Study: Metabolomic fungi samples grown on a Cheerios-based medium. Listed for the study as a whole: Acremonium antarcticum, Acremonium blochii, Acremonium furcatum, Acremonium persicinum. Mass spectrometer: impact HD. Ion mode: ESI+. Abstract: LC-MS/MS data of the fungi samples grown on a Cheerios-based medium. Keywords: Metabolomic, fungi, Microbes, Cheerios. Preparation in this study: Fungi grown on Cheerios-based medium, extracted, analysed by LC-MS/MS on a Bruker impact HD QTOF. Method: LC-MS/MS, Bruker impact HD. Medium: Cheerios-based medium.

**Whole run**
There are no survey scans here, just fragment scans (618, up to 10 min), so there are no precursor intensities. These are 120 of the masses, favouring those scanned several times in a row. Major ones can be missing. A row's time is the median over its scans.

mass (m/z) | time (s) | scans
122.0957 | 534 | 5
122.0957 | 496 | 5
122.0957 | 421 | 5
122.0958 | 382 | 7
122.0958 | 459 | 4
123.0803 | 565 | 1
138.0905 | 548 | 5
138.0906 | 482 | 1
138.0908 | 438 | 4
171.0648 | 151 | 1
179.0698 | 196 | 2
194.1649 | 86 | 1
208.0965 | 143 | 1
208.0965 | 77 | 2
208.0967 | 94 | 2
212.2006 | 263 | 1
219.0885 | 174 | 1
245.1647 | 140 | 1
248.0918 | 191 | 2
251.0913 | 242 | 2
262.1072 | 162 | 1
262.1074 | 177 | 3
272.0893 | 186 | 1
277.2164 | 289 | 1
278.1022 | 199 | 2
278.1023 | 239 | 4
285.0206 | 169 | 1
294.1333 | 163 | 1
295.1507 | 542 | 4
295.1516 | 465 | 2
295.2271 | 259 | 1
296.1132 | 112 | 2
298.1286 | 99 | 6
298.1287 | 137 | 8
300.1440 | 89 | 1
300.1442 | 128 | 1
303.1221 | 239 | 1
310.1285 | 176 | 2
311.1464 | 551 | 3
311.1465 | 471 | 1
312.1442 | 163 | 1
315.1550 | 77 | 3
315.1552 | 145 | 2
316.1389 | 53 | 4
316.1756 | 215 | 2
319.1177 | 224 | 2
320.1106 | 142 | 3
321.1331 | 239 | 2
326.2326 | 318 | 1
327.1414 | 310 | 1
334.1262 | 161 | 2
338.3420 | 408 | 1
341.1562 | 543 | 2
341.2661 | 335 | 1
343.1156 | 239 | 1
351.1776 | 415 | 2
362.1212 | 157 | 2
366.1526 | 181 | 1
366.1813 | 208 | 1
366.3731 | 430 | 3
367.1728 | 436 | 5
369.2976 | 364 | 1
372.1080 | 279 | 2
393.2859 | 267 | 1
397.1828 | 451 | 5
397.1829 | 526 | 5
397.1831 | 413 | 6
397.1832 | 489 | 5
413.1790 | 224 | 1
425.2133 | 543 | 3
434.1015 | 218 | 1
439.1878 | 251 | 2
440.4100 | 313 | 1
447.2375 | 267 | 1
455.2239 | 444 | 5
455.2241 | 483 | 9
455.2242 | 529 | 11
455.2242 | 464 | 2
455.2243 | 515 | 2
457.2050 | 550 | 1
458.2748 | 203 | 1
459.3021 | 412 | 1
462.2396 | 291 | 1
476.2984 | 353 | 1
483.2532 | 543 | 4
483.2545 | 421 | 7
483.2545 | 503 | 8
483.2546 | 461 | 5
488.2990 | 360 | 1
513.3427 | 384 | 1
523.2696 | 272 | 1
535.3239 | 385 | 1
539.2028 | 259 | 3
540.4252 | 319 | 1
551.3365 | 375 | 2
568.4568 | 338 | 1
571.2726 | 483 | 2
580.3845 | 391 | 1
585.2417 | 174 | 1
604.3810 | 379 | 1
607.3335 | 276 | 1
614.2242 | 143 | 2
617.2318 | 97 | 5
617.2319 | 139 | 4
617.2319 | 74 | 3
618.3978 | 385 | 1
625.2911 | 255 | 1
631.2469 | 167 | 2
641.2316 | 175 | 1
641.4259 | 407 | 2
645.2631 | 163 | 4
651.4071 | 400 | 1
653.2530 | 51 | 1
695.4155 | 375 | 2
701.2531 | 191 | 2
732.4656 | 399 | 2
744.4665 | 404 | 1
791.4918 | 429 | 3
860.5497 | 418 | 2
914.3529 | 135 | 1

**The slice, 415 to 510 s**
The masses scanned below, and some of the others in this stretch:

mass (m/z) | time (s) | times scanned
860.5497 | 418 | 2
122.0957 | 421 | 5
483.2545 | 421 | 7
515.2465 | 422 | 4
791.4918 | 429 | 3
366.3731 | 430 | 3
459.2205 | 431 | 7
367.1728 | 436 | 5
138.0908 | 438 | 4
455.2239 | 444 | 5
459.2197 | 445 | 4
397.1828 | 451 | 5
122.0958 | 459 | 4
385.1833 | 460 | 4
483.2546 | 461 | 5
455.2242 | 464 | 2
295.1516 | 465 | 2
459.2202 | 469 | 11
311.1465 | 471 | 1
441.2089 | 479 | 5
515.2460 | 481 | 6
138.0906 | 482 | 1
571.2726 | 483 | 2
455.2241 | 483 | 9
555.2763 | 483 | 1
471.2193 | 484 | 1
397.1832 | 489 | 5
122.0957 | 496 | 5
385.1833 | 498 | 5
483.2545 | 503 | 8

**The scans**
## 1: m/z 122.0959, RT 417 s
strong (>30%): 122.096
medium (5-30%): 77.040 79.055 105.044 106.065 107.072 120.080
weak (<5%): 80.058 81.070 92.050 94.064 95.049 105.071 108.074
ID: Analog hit: 3,5-Dimethylpyridine | Cc1cncc(C)c1 | [M+H]+ | delta +14.0157 | +CH2. Formula C8H11N, [M+H]+. Probably one more CH2 (methylated form or homolog); the site is not known. The scaffold is a hypothesis.
Fragment ions: m/z 79.055 C6H7+ (loss of C2H5N); m/z 81.070 C6H9+ (loss of C2H3N); m/z 92.050 C6H6N+ (loss of C2H6); m/z 94.064 C6H8N+ (loss of C2H4); m/z 105.071 C8H9+ (loss of NH3); m/z 106.065 C7H8N+ (loss of CH4); m/z 122.096 C8H12N+ precursor

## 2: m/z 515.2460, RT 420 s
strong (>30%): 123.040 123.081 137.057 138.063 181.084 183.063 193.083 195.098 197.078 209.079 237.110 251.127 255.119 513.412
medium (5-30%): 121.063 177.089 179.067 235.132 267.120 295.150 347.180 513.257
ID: Tentative composition C21H35N6O9+. The call may need more than this one scan. Confidence 0.72.
Fragment ions: m/z 177.089 C7H9N6+; m/z 179.067 C6H7N6O+; m/z 193.083 C7H9N6O+; m/z 197.078 C6H9N6O2+; m/z 235.132 C14H19O3+

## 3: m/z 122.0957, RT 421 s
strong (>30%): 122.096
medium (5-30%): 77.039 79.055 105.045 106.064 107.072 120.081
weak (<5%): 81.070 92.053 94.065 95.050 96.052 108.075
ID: Composition C8H12N+; not identified further. Confidence 0.92.
Fragment ions: m/z 77.039 C6H5+ (loss of C2H7N); m/z 79.055 C6H7+ (loss of C2H5N); m/z 81.070 C6H9+ (loss of C2H3N); m/z 94.065 C6H8N+ (loss of C2H4); m/z 106.064 C7H8N+ (loss of CH4); m/z 122.096 C8H12N+ precursor

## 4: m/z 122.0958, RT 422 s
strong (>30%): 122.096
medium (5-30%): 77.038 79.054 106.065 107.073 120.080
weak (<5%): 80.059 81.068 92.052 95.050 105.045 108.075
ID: Level 3: related to the [M+H]+ ion of 3,5-Dimethylpyridine, Cc1cncc(C)c1, with +CH2 (+14.0157 Da). That gives C8H11N ([M+H]+). Probably one more CH2 (methylated form or homolog); the site is not known. The link is tentative.
Fragment ions: m/z 77.038 C6H5+ (loss of C2H7N); m/z 79.054 C6H7+ (loss of C2H5N); m/z 106.065 C7H8N+ (loss of CH4); m/z 122.096 C8H12N+ precursor

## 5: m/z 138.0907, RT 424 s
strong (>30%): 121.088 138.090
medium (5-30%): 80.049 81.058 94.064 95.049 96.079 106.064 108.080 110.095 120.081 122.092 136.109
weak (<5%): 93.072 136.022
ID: Ion C8H12NO+, likely [M+H]+ of C8H11NO; structure open. Confidence 0.88.
Fragment ions: m/z 80.049 C5H6N+ (loss of C3H6O); m/z 94.064 C6H8N+ (loss of C2H4O); m/z 95.049 C6H7O+ (loss of C2H5N); m/z 96.079 C6H10N+ (loss of C2H2O); m/z 106.064 C7H8N+ (loss of CH4O); m/z 108.080 C7H10N+ (loss of CH2O); m/z 110.095 C7H12N+ (loss of CO); m/z 120.081 C8H10N+ (loss of H2O); m/z 138.090 C8H12NO+ precursor

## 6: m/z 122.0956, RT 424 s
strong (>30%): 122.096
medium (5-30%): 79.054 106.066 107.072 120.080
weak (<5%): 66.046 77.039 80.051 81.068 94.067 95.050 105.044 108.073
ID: Level 3: related to the [M+H]+ ion of 3,5-Dimethylpyridine, Cc1cncc(C)c1, with +CH2 (+14.0157 Da). Ion C8H12N+, neutral C8H11N. Probably one more CH2 (methylated form or homolog); the site is not known. Treat the relationship as a lead only.
Fragment ions: m/z 77.039 C6H5+ (loss of C2H7N); m/z 79.054 C6H7+ (loss of C2H5N); m/z 81.068 C6H9+ (loss of C2H3N); m/z 106.066 C7H8N+ (loss of CH4); m/z 122.096 C8H12N+ precursor

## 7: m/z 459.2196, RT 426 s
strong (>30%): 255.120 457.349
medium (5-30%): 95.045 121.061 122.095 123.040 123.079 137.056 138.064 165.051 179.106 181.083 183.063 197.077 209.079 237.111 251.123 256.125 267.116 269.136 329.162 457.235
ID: Reads as magnesium adduct ion (MgC16H38N3O8Cl+). Confidence 0.85.

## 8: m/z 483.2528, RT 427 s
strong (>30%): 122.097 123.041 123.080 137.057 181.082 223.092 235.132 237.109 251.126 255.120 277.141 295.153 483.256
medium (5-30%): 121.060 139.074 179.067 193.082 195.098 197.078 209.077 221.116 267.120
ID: Tentative composition C23H40NaO9+. This scan alone may not settle the call. Confidence 0.66.
Fragment ions: m/z 137.057 C6H10NaO2+; m/z 139.074 C6H12NaO2+; m/z 179.067 C8H12NaO3+; m/z 181.082 C8H14NaO3+; m/z 193.082 C9H14NaO3+; m/z 195.098 C9H16NaO3+; m/z 197.078 C8H14NaO4+; m/z 223.092 C10H16NaO4+; m/z 237.109 C11H18NaO4+; m/z 277.141 C14H22NaO4+; m/z 483.256 C23H40NaO9+ precursor

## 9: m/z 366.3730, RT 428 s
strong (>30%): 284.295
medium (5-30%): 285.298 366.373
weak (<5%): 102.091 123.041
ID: [M+H]+ of C24H47NO; probably N-cyclohexyloctadecanamide, CCCCCCCCCCCCCCCCCC(=O)NC1CCCCC1 or a near isomer. Confidence 0.78. Class: Fatty Acyls.
Fragment ions: m/z 284.295 C18H38NO+ (loss of C6H10); m/z 366.373 C24H48NO+ precursor

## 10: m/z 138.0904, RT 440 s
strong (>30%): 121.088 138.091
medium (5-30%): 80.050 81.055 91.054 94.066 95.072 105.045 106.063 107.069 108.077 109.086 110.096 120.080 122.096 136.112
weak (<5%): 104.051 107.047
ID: Ion C8H12NO+, likely [M+H]+ of C8H11NO; structure open. Confidence 0.88.
Fragment ions: m/z 80.050 C5H6N+ (loss of C3H6O); m/z 91.054 C7H7+ (loss of CH5NO); m/z 94.066 C6H8N+ (loss of C2H4O); m/z 110.096 C7H12N+ (loss of CO); m/z 120.080 C8H10N+ (loss of H2O); m/z 138.091 C8H12NO+ precursor

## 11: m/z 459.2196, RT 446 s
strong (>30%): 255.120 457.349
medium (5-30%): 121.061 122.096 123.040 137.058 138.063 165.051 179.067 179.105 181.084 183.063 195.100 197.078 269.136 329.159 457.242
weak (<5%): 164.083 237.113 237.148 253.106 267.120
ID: Reads as magnesium adduct ion (MgC16H38N3O8Cl+). Confidence 0.85.

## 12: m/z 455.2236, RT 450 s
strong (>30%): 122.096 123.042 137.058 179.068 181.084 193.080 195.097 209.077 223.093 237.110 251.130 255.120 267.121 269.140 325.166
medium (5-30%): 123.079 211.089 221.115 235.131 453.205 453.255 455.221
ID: Tentative composition C21H36NaO9+. This scan alone may not settle the call. Confidence 0.69.
Fragment ions: m/z 137.058 C8H9O2+; m/z 179.068 C8H12NaO3+; m/z 181.084 C8H14NaO3+; m/z 223.093 C10H16NaO4+; m/z 255.120 C11H20NaO5+; m/z 269.140 C14H21O5+; m/z 325.166 C17H25O6+; m/z 455.221 C21H36NaO9+ precursor

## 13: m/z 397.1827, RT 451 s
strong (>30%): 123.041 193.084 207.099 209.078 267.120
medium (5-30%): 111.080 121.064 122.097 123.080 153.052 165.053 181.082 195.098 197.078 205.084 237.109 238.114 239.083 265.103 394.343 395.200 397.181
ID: Tentative composition C20H29O8+. This scan alone may not settle the call. Some main peaks are unassigned, so the spectrum may be mixed.

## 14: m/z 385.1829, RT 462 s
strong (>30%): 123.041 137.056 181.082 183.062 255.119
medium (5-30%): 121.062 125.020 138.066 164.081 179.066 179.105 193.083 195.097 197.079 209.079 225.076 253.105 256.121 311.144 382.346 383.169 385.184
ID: Tentative composition C17H30NaO8+. Confidence 0.60.
Fragment ions: m/z 121.062 C6H10NaO+; m/z 125.020 C4H6NaO3+; m/z 137.056 C6H10NaO2+; m/z 179.066 C8H12NaO3+; m/z 179.105 C9H16NaO2+; m/z 181.082 C8H14NaO3+; m/z 183.062 C7H12NaO4+; m/z 193.083 C9H14NaO3+; m/z 253.105 C11H18NaO5+; m/z 255.119 C11H20NaO5+; m/z 311.144 C14H24NaO6+ (loss of C3H6O2); m/z 385.184 C17H30NaO8+ precursor

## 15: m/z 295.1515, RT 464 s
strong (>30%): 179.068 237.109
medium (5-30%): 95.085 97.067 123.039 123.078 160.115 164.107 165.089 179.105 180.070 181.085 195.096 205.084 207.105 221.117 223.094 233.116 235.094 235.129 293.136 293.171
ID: Tentative composition C14H24NaO5+. Confidence 0.80.
Structure candidates for C14H24O5 [M+Na]+, most likely first: 1,2-bis[(4S)-2,2-dimethyl-1,3-dioxolan-4-yl]but-3-en-2-ol, C=CC(O)(CC1COC(C)(C)O1)C1COC(C)(C)O1 0.15; other 0.85
Fragment ions: m/z 95.085 C7H11+; m/z 165.089 C8H14NaO2+; m/z 179.068 C8H12NaO3+; m/z 181.085 C10H13O3+; m/z 221.117 C13H17O3+; m/z 235.094 C11H16NaO4+ (loss of C3H8O); m/z 235.129 C12H20NaO3+ (loss of C2H4O2); m/z 237.109 C11H18NaO4+ (loss of C3H6O)

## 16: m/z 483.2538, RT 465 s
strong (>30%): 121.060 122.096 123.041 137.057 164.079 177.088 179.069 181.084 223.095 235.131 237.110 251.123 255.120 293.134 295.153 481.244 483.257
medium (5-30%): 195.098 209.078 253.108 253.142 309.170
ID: Tentative composition C23H40NaO9+. This scan alone may not settle the call. Confidence 0.61.
Fragment ions: m/z 137.057 C6H10NaO2+; m/z 177.088 C9H14NaO2+; m/z 179.069 C10H11O3+; m/z 181.084 C8H14NaO3+; m/z 195.098 C9H16NaO3+; m/z 251.123 C12H20NaO4+; m/z 253.108 C13H17O5+; m/z 293.134 C14H22NaO5+; m/z 309.170 C17H25O5+; m/z 483.257 C23H40NaO9+ precursor

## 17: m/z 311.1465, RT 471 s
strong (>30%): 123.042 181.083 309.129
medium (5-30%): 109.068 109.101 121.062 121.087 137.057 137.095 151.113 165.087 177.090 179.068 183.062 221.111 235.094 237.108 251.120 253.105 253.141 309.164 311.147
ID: Tentative composition C14H24NaO6+. The call may need more than this one scan. Confidence 0.62.
Fragment ions: m/z 109.101 C8H13+; m/z 121.062 C6H10NaO+; m/z 137.057 C6H10NaO2+; m/z 137.095 C9H13O+; m/z 179.068 C8H12NaO3+; m/z 181.083 C8H14NaO3+; m/z 183.062 C7H12NaO4+; m/z 237.108 C11H18NaO4+ (loss of C3H6O2); m/z 311.147 C14H24NaO6+ precursor

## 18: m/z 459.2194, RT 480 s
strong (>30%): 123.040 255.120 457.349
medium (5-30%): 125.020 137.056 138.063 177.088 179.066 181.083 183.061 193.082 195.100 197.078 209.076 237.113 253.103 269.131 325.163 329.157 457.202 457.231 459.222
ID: Reads as magnesium adduct ion (MgC16H38N3O8Cl+). Confidence 0.85.

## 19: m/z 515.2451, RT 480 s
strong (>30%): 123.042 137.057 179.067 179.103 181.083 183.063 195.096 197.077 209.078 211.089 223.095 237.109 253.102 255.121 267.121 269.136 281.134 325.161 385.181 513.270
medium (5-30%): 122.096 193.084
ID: Tentative composition C23H40NaO11+. This scan alone may not settle the call. Confidence 0.74.
Fragment ions: m/z 137.057 C6H10NaO2+; m/z 179.067 C8H12NaO3+; m/z 179.103 C9H16NaO2+; m/z 181.083 C8H14NaO3+; m/z 183.063 C7H12NaO4+; m/z 197.077 C8H14NaO4+; m/z 237.109 C11H18NaO4+; m/z 281.134 C13H22NaO5+; m/z 325.161 C15H26NaO6+; m/z 385.181 C17H30NaO8+

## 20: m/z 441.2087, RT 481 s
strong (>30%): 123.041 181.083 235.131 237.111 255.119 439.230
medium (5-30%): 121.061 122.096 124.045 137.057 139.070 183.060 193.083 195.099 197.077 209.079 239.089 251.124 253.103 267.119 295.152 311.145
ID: Ion C20H34NaO9+, likely [M+Na]+ of C20H34O9; structure open. This scan alone may not settle the call. Confidence 0.76.
Fragment ions: m/z 121.061 C6H10NaO+; m/z 137.057 C6H10NaO2+; m/z 181.083 C8H14NaO3+; m/z 193.083 C9H14NaO3+; m/z 195.099 C9H16NaO3+; m/z 197.077 C8H14NaO4+; m/z 239.089 C10H16NaO5+; m/z 251.124 C12H20NaO4+; m/z 253.103 C11H18NaO5+; m/z 255.119 C11H20NaO5+; m/z 267.119 C12H20NaO5+; m/z 295.152 C14H24NaO5+; m/z 311.145 C14H24NaO6+

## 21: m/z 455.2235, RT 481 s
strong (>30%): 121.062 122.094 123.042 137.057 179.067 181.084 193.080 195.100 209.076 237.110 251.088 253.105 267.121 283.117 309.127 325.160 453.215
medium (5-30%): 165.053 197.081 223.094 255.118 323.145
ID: Tentative composition C21H36NaO9+. This scan alone may not settle the call. Confidence 0.79.
Fragment ions: m/z 121.062 C6H10NaO+; m/z 137.057 C6H10NaO2+; m/z 179.067 C8H12NaO3+; m/z 181.084 C8H14NaO3+; m/z 197.081 C10H13O4+; m/z 223.094 C10H16NaO4+; m/z 251.088 C11H16NaO5+; m/z 255.118 C11H20NaO5+; m/z 283.117 C14H19O6+; m/z 323.145 C15H24NaO6+; m/z 325.160 C15H26NaO6+

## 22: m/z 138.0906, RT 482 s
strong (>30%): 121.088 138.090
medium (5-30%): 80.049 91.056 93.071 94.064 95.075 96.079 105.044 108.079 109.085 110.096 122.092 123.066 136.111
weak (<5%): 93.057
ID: Tentative composition C8H12NO+. This scan alone may not settle the call. Confidence 0.87.
Structure candidates, most likely first: 2,4,6-Trimethylpyridine 1-oxide, Cc1cc(C)[n+]([O-])c(C)c1 as [M+H]+ 0.20; 1-hydroxy-2,4,5-trimethylpyridin-1-ium, Cc1cc(C)[n+](O)cc1C as [M]+ 0.11; 1-hydroxy-2,3,6-trimethylpyridin-1-ium, Cc1ccc(C)[n+](O)c1C as [M]+ 0.08; 1-hydroxy-2,3,4-trimethylpyridin-1-ium, Cc1cc[n+](O)c(C)c1C as [M]+ 0.06; 2,3,5-trimethyl-1-oxidopyridin-1-ium, Cc1cc(C)c(C)[n+]([O-])c1 as [M+H]+ 0.03; other 0.52
Fragment ions: m/z 80.049 C5H6N+ (loss of C3H6O); m/z 93.071 C7H9+ (loss of CH3NO); m/z 94.064 C6H8N+ (loss of C2H4O); m/z 110.096 C7H12N+ (loss of CO); m/z 138.090 C8H12NO+ precursor

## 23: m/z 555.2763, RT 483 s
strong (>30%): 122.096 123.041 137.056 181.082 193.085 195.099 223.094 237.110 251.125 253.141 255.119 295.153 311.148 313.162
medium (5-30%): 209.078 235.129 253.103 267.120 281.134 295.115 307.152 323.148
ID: Tentative composition C26H44NaO11+. This scan alone may not settle the call. Confidence 0.61.
Fragment ions: m/z 137.056 C6H10NaO2+; m/z 181.082 C8H14NaO3+; m/z 193.085 C11H13O3+; m/z 195.099 C9H16NaO3+; m/z 223.094 C10H16NaO4+; m/z 235.129 C12H20NaO3+; m/z 253.103 C11H18NaO5+; m/z 253.141 C12H22NaO4+; m/z 255.119 C11H20NaO5+; m/z 267.120 C12H20NaO5+

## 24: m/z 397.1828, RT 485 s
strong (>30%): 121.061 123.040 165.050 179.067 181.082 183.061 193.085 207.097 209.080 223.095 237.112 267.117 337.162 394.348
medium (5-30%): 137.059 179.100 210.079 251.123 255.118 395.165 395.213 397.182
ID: Tentative composition C20H29O8+. This scan alone may not settle the call. Some main peaks are unassigned, so the spectrum may be mixed.

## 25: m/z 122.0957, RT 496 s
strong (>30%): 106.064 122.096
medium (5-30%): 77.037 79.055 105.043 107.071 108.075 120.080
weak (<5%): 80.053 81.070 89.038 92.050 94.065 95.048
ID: Ion C8H12N+, likely [M+H]+ of C8H11N; structure open.

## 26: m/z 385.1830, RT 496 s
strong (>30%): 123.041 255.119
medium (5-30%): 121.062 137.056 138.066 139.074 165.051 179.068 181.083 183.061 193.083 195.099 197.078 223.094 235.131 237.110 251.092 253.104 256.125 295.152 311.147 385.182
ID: Tentative composition C17H30NaO8+. Confidence 0.60.
Fragment ions: m/z 121.062 C6H10NaO+; m/z 137.056 C6H10NaO2+; m/z 165.051 C7H10NaO3+; m/z 179.068 C8H12NaO3+; m/z 181.083 C8H14NaO3+; m/z 193.083 C9H14NaO3+; m/z 195.099 C9H16NaO3+; m/z 197.078 C8H14NaO4+; m/z 223.094 C10H16NaO4+; m/z 237.110 C11H18NaO4+; m/z 253.104 C11H18NaO5+; m/z 255.119 C11H20NaO5+; m/z 385.182 C17H30NaO8+ precursor

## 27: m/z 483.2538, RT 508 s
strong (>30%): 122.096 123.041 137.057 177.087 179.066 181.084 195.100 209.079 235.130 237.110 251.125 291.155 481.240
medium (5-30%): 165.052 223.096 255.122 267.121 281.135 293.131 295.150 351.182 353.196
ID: Tentative composition C23H40NaO9+. This scan alone may not settle the call. Confidence 0.70.
Fragment ions: m/z 137.057 C6H10NaO2+; m/z 165.052 C7H10NaO3+; m/z 177.087 C9H14NaO2+; m/z 195.100 C11H15O3+; m/z 223.096 C12H15O4+; m/z 235.130 C12H20NaO3+; m/z 281.135 C13H22NaO5+; m/z 291.155 C15H24NaO4+; m/z 295.150 C14H24NaO5+; m/z 353.196 C19H29O6+

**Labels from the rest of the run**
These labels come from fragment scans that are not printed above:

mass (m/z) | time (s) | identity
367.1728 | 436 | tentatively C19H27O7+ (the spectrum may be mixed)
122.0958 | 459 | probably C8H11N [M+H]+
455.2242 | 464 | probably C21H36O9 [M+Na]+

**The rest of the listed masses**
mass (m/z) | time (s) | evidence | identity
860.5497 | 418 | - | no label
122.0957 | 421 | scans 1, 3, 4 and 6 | probably C8H11N [M+H]+
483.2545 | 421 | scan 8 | tentatively C23H40NaO9+
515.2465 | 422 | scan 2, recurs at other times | tentatively C21H35N6O9+ (perhaps background, or a peak's tail)
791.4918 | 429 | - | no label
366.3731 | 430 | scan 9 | likely N-cyclohexyloctadecanamide or an isomer, C24H47NO [M+H]+, usually a lab contaminant
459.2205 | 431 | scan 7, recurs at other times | probably a magnesium adduct ion (perhaps background, or a peak's tail)
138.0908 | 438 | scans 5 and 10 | probably C8H11NO [M+H]+
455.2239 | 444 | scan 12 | tentatively C21H36NaO9+
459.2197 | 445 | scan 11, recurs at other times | probably a magnesium adduct ion (perhaps background, or a peak's tail)
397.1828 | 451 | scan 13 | tentatively C20H29O8+ (the spectrum may be mixed)
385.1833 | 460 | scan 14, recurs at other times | tentatively C17H30NaO8+ (perhaps background, or a peak's tail)
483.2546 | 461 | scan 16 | tentatively C23H40NaO9+
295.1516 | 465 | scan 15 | tentatively C14H24NaO5+
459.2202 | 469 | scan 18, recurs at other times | probably a magnesium adduct ion (perhaps background, or a peak's tail)
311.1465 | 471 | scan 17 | tentatively C14H24NaO6+
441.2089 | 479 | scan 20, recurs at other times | probably C20H34O9 [M+Na]+ (perhaps background, or a peak's tail)
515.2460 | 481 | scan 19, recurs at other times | tentatively C23H40NaO11+ (perhaps background, or a peak's tail)
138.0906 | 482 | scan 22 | tentatively C8H12NO+
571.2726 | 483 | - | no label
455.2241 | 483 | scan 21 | tentatively C21H36NaO9+
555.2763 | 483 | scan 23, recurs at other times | tentatively C26H44NaO11+ (perhaps background, or a peak's tail)
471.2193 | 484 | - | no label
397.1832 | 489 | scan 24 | tentatively C20H29O8+ (the spectrum may be mixed)
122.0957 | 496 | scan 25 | probably C8H11N [M+H]+
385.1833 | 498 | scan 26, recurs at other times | tentatively C17H30NaO8+ (perhaps background, or a peak's tail)
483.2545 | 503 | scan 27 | tentatively C23H40NaO9+